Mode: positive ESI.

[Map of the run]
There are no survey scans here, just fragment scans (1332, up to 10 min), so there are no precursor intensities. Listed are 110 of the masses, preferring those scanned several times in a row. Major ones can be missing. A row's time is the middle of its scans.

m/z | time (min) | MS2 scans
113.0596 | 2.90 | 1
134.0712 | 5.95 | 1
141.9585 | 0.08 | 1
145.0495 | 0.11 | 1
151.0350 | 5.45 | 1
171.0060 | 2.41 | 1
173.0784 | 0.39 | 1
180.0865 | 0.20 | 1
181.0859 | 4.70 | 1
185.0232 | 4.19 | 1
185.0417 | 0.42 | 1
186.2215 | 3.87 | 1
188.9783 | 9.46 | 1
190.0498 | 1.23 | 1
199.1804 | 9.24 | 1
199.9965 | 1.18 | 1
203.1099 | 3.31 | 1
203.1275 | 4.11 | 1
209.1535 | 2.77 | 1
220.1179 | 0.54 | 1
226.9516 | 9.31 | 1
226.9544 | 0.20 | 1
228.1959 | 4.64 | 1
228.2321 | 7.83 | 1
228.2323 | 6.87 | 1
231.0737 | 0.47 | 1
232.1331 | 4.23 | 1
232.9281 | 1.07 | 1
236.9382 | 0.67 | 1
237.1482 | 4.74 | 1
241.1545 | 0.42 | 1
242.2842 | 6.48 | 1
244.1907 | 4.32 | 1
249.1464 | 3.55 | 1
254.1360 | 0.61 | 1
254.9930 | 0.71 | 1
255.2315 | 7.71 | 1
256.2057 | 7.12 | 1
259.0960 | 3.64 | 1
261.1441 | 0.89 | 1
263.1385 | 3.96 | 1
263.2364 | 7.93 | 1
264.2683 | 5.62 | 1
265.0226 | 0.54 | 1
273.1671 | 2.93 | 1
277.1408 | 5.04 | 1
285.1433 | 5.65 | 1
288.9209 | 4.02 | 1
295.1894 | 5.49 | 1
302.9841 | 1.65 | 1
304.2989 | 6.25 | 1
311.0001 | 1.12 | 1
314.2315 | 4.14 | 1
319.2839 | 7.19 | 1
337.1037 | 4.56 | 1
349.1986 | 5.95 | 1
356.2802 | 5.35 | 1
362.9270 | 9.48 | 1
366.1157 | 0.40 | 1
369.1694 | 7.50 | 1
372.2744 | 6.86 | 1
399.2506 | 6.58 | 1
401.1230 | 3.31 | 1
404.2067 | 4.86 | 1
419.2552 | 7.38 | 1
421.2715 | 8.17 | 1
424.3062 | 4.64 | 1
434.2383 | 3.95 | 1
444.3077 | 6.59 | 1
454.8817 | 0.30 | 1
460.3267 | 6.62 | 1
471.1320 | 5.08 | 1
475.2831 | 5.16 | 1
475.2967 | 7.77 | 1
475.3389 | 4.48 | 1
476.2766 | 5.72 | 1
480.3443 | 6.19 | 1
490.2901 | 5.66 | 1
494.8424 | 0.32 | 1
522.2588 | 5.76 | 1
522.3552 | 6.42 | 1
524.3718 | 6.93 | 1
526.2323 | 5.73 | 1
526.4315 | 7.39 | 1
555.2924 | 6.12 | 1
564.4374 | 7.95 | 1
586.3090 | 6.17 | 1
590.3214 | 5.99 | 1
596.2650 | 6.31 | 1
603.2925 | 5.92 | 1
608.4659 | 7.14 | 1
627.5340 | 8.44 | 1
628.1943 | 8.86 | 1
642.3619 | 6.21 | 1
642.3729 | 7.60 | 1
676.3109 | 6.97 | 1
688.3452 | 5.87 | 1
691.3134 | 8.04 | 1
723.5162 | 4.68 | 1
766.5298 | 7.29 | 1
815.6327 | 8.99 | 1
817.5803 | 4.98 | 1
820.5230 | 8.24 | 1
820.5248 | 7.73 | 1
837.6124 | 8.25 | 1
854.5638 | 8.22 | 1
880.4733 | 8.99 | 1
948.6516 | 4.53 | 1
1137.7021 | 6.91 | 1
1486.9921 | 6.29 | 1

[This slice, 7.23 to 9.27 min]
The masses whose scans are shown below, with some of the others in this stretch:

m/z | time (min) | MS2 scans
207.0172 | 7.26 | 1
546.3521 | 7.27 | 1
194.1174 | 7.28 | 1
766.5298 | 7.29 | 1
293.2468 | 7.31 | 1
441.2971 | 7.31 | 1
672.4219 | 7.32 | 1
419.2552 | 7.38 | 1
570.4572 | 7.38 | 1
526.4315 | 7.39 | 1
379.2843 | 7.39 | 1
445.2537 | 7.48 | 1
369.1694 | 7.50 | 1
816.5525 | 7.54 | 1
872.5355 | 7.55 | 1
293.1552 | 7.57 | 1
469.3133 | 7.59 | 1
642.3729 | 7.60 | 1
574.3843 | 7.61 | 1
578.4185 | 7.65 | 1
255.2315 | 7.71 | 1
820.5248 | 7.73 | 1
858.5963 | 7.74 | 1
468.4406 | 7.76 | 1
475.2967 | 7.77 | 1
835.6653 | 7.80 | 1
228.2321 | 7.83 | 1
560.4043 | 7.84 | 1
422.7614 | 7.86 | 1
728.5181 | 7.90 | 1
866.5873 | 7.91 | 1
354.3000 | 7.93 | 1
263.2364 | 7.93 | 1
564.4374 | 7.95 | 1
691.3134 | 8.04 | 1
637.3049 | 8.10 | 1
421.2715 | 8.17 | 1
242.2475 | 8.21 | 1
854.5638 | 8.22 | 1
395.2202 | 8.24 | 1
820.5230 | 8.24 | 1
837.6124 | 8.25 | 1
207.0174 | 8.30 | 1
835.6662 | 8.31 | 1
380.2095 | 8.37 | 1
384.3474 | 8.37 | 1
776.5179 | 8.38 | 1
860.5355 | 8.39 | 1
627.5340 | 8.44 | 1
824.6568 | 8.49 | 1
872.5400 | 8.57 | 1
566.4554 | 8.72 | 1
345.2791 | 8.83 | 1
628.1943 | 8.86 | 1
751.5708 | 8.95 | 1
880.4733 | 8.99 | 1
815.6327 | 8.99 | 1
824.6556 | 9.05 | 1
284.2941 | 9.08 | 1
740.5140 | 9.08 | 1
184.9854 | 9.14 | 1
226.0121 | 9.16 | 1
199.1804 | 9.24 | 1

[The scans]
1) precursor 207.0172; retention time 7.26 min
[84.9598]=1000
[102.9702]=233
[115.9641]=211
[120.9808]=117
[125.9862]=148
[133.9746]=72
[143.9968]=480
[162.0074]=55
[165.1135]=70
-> Reads as inorganic or metal-containing ion. Confidence 0.80.

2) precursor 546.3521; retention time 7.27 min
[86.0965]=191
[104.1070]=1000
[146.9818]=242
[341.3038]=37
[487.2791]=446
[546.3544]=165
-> C26H54NNaO7P+; most likely C26H54NO7P as [M+Na]+. No structure assigned. Confidence 0.97. Likely class: Glycerophospholipids.
Annotated peaks:
  546.3544 = C26H54NNaO7P+ (precursor)
  487.2791 = C23H45NaO7P+ loss of C3H9N
  146.9818 = C2H5NaO4P+
  104.1070 = C5H14NO+
  86.0965 = C5H12N+

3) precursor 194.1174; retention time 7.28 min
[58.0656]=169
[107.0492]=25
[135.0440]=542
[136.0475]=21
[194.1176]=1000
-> [M]+ of C11H16NO2; best candidate, uncertain: (4-carboxyphenyl)methyl-trimethylazanium, C[N+](C)(C)Cc1ccc(C(=O)O)cc1. Confidence 0.58.
Annotated peaks:
  194.1176 = C11H16NO2+ (precursor)
  135.0440 = C8H7O2+ loss of C3H9N
  107.0492 = C7H7O+ loss of C4H9NO
  58.0656 = C3H8N+
Candidates for C11H16NO2 [M]+, with the chance of each:
  (4-carboxyphenyl)methyl-trimethylazanium, C[N+](C)(C)Cc1ccc(C(=O)O)cc1 (58%)
  (3-carboxyphenyl)methyl-trimethylazanium, C[N+](C)(C)Cc1cccc(C(=O)O)c1 (6%)
  other (36%)

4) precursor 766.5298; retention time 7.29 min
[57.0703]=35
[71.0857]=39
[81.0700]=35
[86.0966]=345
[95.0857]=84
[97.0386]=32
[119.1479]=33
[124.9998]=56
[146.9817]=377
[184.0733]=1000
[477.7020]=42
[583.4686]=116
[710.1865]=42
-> Fragments with one fitting formula: 95.0857 C7H11+, 86.0966 C5H12N+. No confident formula. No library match.

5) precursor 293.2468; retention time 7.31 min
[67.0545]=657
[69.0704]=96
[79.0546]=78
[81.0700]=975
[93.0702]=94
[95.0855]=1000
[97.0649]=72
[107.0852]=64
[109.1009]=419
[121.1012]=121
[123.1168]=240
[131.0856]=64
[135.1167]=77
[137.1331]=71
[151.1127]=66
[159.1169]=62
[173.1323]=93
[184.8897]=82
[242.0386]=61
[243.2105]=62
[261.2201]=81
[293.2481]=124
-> A weak lead: FA 18:3 methyl ester, C19H32O2, [M+H]+. Confidence 0.53.
Annotated peaks:
  293.2481 = C19H33O2+ (precursor)
  243.2105 = C18H27+
  159.1169 = C12H15+
  151.1127 = C10H15O+
  137.1331 = C10H17+
  135.1167 = C10H15+
  131.0856 = C10H11+
  123.1168 = C9H15+
  121.1012 = C9H13+
  109.1009 = C8H13+
  107.0852 = C8H11+
  97.0649 = C6H9O+
  95.0855 = C7H11+
  93.0702 = C7H9+
  81.0700 = C6H9+
  79.0546 = C6H7+
  69.0704 = C5H9+
  67.0545 = C5H7+

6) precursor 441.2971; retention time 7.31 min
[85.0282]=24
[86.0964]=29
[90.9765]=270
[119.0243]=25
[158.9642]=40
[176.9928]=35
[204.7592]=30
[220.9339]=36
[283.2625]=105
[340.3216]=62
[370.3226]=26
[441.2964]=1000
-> Fragments with one fitting formula: 86.0964 C5H12N+, 85.0282 C4H5O2+. No confident formula. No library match.

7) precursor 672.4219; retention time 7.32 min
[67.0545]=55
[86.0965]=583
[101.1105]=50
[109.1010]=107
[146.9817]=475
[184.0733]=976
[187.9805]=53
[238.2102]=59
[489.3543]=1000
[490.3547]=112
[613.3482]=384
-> Best ion formula, uncertain: C33H64NNaO9P+. Confidence 0.63.
Annotated peaks:
  613.3482 = C30H55NaO9P+ loss of C3H9N
  489.3543 = C28H50NaO5+
  146.9817 = C2H5NaO4P+
  109.1010 = C8H13+
  86.0965 = C5H12N+
  67.0545 = C5H7+

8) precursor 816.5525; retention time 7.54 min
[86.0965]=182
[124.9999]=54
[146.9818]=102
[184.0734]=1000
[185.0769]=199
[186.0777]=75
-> Best ion formula, uncertain: C45H80NNaO8P+. Another ion of the same compound would help confirm this. Confidence 0.80.
Annotated peaks:
  146.9818 = C2H5NaO4P+
  86.0965 = C5H12N+

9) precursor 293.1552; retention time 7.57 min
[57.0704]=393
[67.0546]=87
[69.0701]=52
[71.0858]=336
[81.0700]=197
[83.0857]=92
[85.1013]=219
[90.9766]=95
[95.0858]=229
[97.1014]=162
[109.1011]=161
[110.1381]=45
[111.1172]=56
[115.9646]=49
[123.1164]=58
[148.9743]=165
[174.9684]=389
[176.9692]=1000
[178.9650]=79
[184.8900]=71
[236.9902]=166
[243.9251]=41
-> Fragments with one fitting formula: 123.1164 C9H15+, 111.1172 C8H15+, 109.1011 C8H13+, 95.0858 C7H11+, 85.1013 C6H13+, 83.0857 C6H11+, 81.0700 C6H9+, 71.0858 C5H11+, 69.0701 C5H9+, 67.0546 C5H7+, 57.0704 C4H9+. No confident formula. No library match.

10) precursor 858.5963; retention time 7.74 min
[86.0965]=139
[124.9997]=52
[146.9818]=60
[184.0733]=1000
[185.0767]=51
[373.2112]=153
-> C50H85NO8P+; most likely C50H84NO8P as [M+H]+. No structure assigned. Confidence 0.97. Likely class: Glycerophospholipids.
Annotated peaks:
  184.0733 = C5H15NO4P+
  124.9997 = C2H6O4P+
  86.0965 = C5H12N+

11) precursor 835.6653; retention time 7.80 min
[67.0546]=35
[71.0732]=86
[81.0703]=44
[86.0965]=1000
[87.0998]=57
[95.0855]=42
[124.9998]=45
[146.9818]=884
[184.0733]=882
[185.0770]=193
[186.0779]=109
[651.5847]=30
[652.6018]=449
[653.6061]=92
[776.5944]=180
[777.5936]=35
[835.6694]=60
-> C47H93N2NaO6P+; most likely C47H93N2O6P as [M+Na]+. No structure assigned. Confidence 0.90. Likely class: Sphingolipids.
Annotated peaks:
  835.6694 = C47H93N2NaO6P+ (precursor)
  776.5944 = C44H84NNaO6P+ loss of C3H9N
  146.9818 = C2H5NaO4P+
  95.0855 = C7H11+
  86.0965 = C5H12N+
  81.0703 = C6H9+

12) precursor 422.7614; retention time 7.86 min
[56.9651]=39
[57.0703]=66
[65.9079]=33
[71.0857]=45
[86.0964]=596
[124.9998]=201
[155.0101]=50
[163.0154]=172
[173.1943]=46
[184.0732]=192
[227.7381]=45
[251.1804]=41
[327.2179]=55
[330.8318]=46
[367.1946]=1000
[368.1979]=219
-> Fragments with one fitting formula: 86.0964 C5H12N+, 57.0703 C4H9+. No confident formula. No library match.

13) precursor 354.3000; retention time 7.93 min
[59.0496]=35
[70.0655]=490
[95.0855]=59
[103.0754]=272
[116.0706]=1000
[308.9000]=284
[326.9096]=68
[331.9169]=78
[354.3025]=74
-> Ion formula C21H40NO3+; adduct and structure open. Confidence 1.00. Likely class: Carboxylic acids and derivatives.
Annotated peaks:
  354.3025 = C21H40NO3+ (precursor)
  116.0706 = C5H10NO2+
  103.0754 = C5H11O2+
  95.0855 = C7H11+
  70.0655 = C4H8N+

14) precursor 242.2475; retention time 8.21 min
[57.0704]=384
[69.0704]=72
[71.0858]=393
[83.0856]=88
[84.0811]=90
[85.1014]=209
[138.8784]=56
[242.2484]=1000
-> C15H32NO+; most likely C15H31NO as [M+H]+. No structure assigned. Confidence 0.92.
Annotated peaks:
  242.2484 = C15H32NO+ (precursor)
  85.1014 = C6H13+
  84.0811 = C5H10N+
  83.0856 = C6H11+
  71.0858 = C5H11+
  69.0704 = C5H9+
  57.0704 = C4H9+
Candidates for C15H31NO [M+H]+, with the chance of each:
  N-pentadecylidenehydroxylamine, CCCCCCCCCCCCCCC=NO (8%)
  N-tetradecylmethanimine oxide, C=[N+]([O-])CCCCCCCCCCCCCC (3%)
  other (89%)

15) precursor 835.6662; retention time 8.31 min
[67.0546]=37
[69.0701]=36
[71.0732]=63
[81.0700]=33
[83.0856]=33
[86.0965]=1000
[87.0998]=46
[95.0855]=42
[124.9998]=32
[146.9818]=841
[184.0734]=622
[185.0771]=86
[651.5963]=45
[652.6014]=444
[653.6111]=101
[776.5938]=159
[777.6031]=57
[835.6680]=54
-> C47H93N2NaO6P+; most likely C47H93N2O6P as [M+Na]+. No structure assigned. Confidence 0.90. Likely class: Sphingolipids.
Annotated peaks:
  835.6680 = C47H93N2NaO6P+ (precursor)
  776.5938 = C44H84NNaO6P+ loss of C3H9N
  146.9818 = C2H5NaO4P+
  95.0855 = C7H11+
  86.0965 = C5H12N+

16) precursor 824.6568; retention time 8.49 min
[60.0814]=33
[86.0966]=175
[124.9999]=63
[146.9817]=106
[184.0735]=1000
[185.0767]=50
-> C48H91NO7P+; most likely C48H90NO7P as [M+H]+. No structure assigned. Confidence 0.95. Likely class: Glycerophospholipids.
Annotated peaks:
  184.0735 = C5H15NO4P+
  124.9999 = C2H6O4P+
  86.0966 = C5H12N+

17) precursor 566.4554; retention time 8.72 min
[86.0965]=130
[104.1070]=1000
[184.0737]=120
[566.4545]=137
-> Ion formula C30H65NO6P+; adduct and structure open. Confidence 1.00. Likely class: Glycerophospholipids.
Annotated peaks:
  566.4545 = C30H65NO6P+ (precursor)
  184.0737 = C5H15NO4P+
  104.1070 = C5H14NO+
  86.0965 = C5H12N+

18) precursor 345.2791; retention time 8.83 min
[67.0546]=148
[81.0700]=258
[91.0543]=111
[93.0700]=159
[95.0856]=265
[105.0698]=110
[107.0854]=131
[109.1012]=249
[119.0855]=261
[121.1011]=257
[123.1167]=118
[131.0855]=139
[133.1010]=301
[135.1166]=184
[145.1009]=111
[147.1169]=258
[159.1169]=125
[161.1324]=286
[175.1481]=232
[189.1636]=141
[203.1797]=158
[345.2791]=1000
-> Precursor ion composition C23H37O2+; no structure assigned.
Annotated peaks:
  345.2791 = C23H37O2+ (precursor)
  203.1797 = C15H23+
  189.1636 = C14H21+
  175.1481 = C13H19+
  161.1324 = C12H17+
  159.1169 = C12H15+
  147.1169 = C11H15+
  145.1009 = C11H13+
  135.1166 = C10H15+
  133.1010 = C10H13+
  131.0855 = C10H11+
  123.1167 = C9H15+
  121.1011 = C9H13+
  119.0855 = C9H11+
  109.1012 = C8H13+
  107.0854 = C8H11+
  105.0698 = C8H9+
  95.0856 = C7H11+
  93.0700 = C7H9+
  91.0543 = C7H7+
  81.0700 = C6H9+
  67.0546 = C5H7+

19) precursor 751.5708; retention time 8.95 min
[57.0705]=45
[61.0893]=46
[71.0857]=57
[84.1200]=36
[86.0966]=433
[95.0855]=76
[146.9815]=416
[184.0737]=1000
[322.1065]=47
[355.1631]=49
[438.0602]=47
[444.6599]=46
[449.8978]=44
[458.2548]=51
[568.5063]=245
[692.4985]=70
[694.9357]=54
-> Ion formula C41H81N2NaO6P+; adduct and structure open. Confidence 0.97. Likely class: Sphingolipids.
Annotated peaks:
  692.4985 = C38H72NNaO6P+ loss of C3H9N
  568.5063 = C36H67NNaO2+
  146.9815 = C2H5NaO4P+
  95.0855 = C7H11+
  86.0966 = C5H12N+
  71.0857 = C5H11+
  57.0705 = C4H9+

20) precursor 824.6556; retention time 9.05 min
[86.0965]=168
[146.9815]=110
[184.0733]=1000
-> C48H91NO7P+; most likely C48H90NO7P as [M+H]+. No structure assigned. Confidence 0.94. Likely class: Glycerophospholipids.
Annotated peaks:
  184.0733 = C5H15NO4P+
  86.0965 = C5H12N+

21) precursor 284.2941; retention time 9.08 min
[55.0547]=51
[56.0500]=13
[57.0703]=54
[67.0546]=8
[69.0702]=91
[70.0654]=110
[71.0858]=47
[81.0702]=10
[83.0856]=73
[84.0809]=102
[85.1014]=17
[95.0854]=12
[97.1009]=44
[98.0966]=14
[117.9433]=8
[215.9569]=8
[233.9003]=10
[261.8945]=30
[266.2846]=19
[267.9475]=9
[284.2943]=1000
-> C18H38NO+; most likely C18H37NO as [M+H]+. No structure assigned. Confidence 0.90.
Annotated peaks:
  284.2943 = C18H38NO+ (precursor)
  266.2846 = C18H36N+ loss of H2O
  98.0966 = C6H12N+
  97.1009 = C7H13+
  95.0854 = C7H11+
  85.1014 = C6H13+
  84.0809 = C5H10N+
  83.0856 = C6H11+
  81.0702 = C6H9+
  71.0858 = C5H11+
  70.0654 = C4H8N+
  69.0702 = C5H9+
  67.0546 = C5H7+
  57.0703 = C4H9+
  56.0500 = C3H6N+
  55.0547 = C4H7+
Candidates for C18H37NO [M+H]+, with the chance of each:
  N-octadecylidenehydroxylamine, CCCCCCCCCCCCCCCCCC=NO (18%)
  other (82%)

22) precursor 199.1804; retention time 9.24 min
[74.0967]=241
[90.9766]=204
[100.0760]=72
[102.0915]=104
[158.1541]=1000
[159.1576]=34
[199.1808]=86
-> Best ion formula, uncertain: C11H23N2O+. Confidence 0.89.
Annotated peaks:
  199.1808 = C11H23N2O+ (precursor)
  158.1541 = C9H20NO+ loss of C2H3N
  102.0915 = C5H12NO+ loss of C6H11N
  100.0760 = C5H10NO+ loss of C6H13N
  74.0967 = C4H12N+

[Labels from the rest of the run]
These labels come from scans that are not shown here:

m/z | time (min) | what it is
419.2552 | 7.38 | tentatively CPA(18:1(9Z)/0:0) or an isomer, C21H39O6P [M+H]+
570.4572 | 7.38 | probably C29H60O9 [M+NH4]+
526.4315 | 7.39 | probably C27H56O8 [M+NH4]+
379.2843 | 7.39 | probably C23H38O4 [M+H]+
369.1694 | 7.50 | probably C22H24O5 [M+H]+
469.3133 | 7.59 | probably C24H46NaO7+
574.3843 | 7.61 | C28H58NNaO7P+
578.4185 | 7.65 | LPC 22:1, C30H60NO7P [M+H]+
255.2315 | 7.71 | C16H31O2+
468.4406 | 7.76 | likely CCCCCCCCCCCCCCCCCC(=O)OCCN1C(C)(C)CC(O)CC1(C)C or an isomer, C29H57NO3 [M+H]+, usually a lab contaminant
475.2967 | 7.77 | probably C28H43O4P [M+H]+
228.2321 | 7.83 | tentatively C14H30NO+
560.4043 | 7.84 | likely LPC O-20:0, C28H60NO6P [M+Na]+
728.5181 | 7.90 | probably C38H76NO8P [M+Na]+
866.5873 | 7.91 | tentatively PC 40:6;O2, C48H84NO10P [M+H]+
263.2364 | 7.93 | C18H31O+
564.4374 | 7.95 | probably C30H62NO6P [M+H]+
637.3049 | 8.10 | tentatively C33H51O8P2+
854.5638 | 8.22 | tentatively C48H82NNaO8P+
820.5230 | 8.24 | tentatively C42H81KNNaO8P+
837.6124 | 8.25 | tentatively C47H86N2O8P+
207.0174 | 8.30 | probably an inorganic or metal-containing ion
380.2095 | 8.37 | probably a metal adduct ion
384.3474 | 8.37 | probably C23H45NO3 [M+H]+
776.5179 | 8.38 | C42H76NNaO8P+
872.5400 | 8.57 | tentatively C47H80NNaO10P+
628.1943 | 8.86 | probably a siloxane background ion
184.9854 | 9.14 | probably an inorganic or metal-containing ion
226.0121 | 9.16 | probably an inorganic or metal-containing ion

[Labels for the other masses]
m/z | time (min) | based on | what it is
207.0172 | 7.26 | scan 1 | probably an inorganic or metal-containing ion
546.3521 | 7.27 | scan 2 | probably C26H54NO7P [M+Na]+
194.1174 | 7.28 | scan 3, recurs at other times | tentatively (4-carboxyphenyl)methyl-trimethylazanium, C11H16NO2 [M]+, usually a lab contaminant (perhaps background, or a peak's tail)
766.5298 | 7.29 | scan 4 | unassigned
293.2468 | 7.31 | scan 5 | tentatively FA 18:3 methyl ester, C19H32O2 [M+H]+
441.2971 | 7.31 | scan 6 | unassigned
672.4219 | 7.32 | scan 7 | tentatively C33H64NNaO9P+
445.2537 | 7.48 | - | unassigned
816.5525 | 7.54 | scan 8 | tentatively C45H80NNaO8P+
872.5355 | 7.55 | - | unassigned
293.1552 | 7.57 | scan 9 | unassigned
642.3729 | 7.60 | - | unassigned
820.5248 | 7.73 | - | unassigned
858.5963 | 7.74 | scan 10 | probably C50H84NO8P [M+H]+
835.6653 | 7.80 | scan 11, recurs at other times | probably C47H93N2O6P [M+Na]+ (perhaps background, or a peak's tail)
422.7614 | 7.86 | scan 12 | unassigned
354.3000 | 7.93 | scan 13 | C21H40NO3+
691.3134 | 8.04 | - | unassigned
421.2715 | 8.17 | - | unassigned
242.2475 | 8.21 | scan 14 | probably C15H31NO [M+H]+
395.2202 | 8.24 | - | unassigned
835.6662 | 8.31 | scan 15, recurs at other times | probably C47H93N2O6P [M+Na]+ (perhaps background, or a peak's tail)
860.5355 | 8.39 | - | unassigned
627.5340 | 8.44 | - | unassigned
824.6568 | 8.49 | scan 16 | probably C48H90NO7P [M+H]+
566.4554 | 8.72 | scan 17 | C30H65NO6P+
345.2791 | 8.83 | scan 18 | C23H37O2+
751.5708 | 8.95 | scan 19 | C41H81N2NaO6P+
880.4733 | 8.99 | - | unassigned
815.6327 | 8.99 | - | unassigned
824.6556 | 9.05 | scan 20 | probably C48H90NO7P [M+H]+
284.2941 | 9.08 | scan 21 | probably C18H37NO [M+H]+
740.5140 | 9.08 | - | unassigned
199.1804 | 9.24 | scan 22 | tentatively C11H23N2O+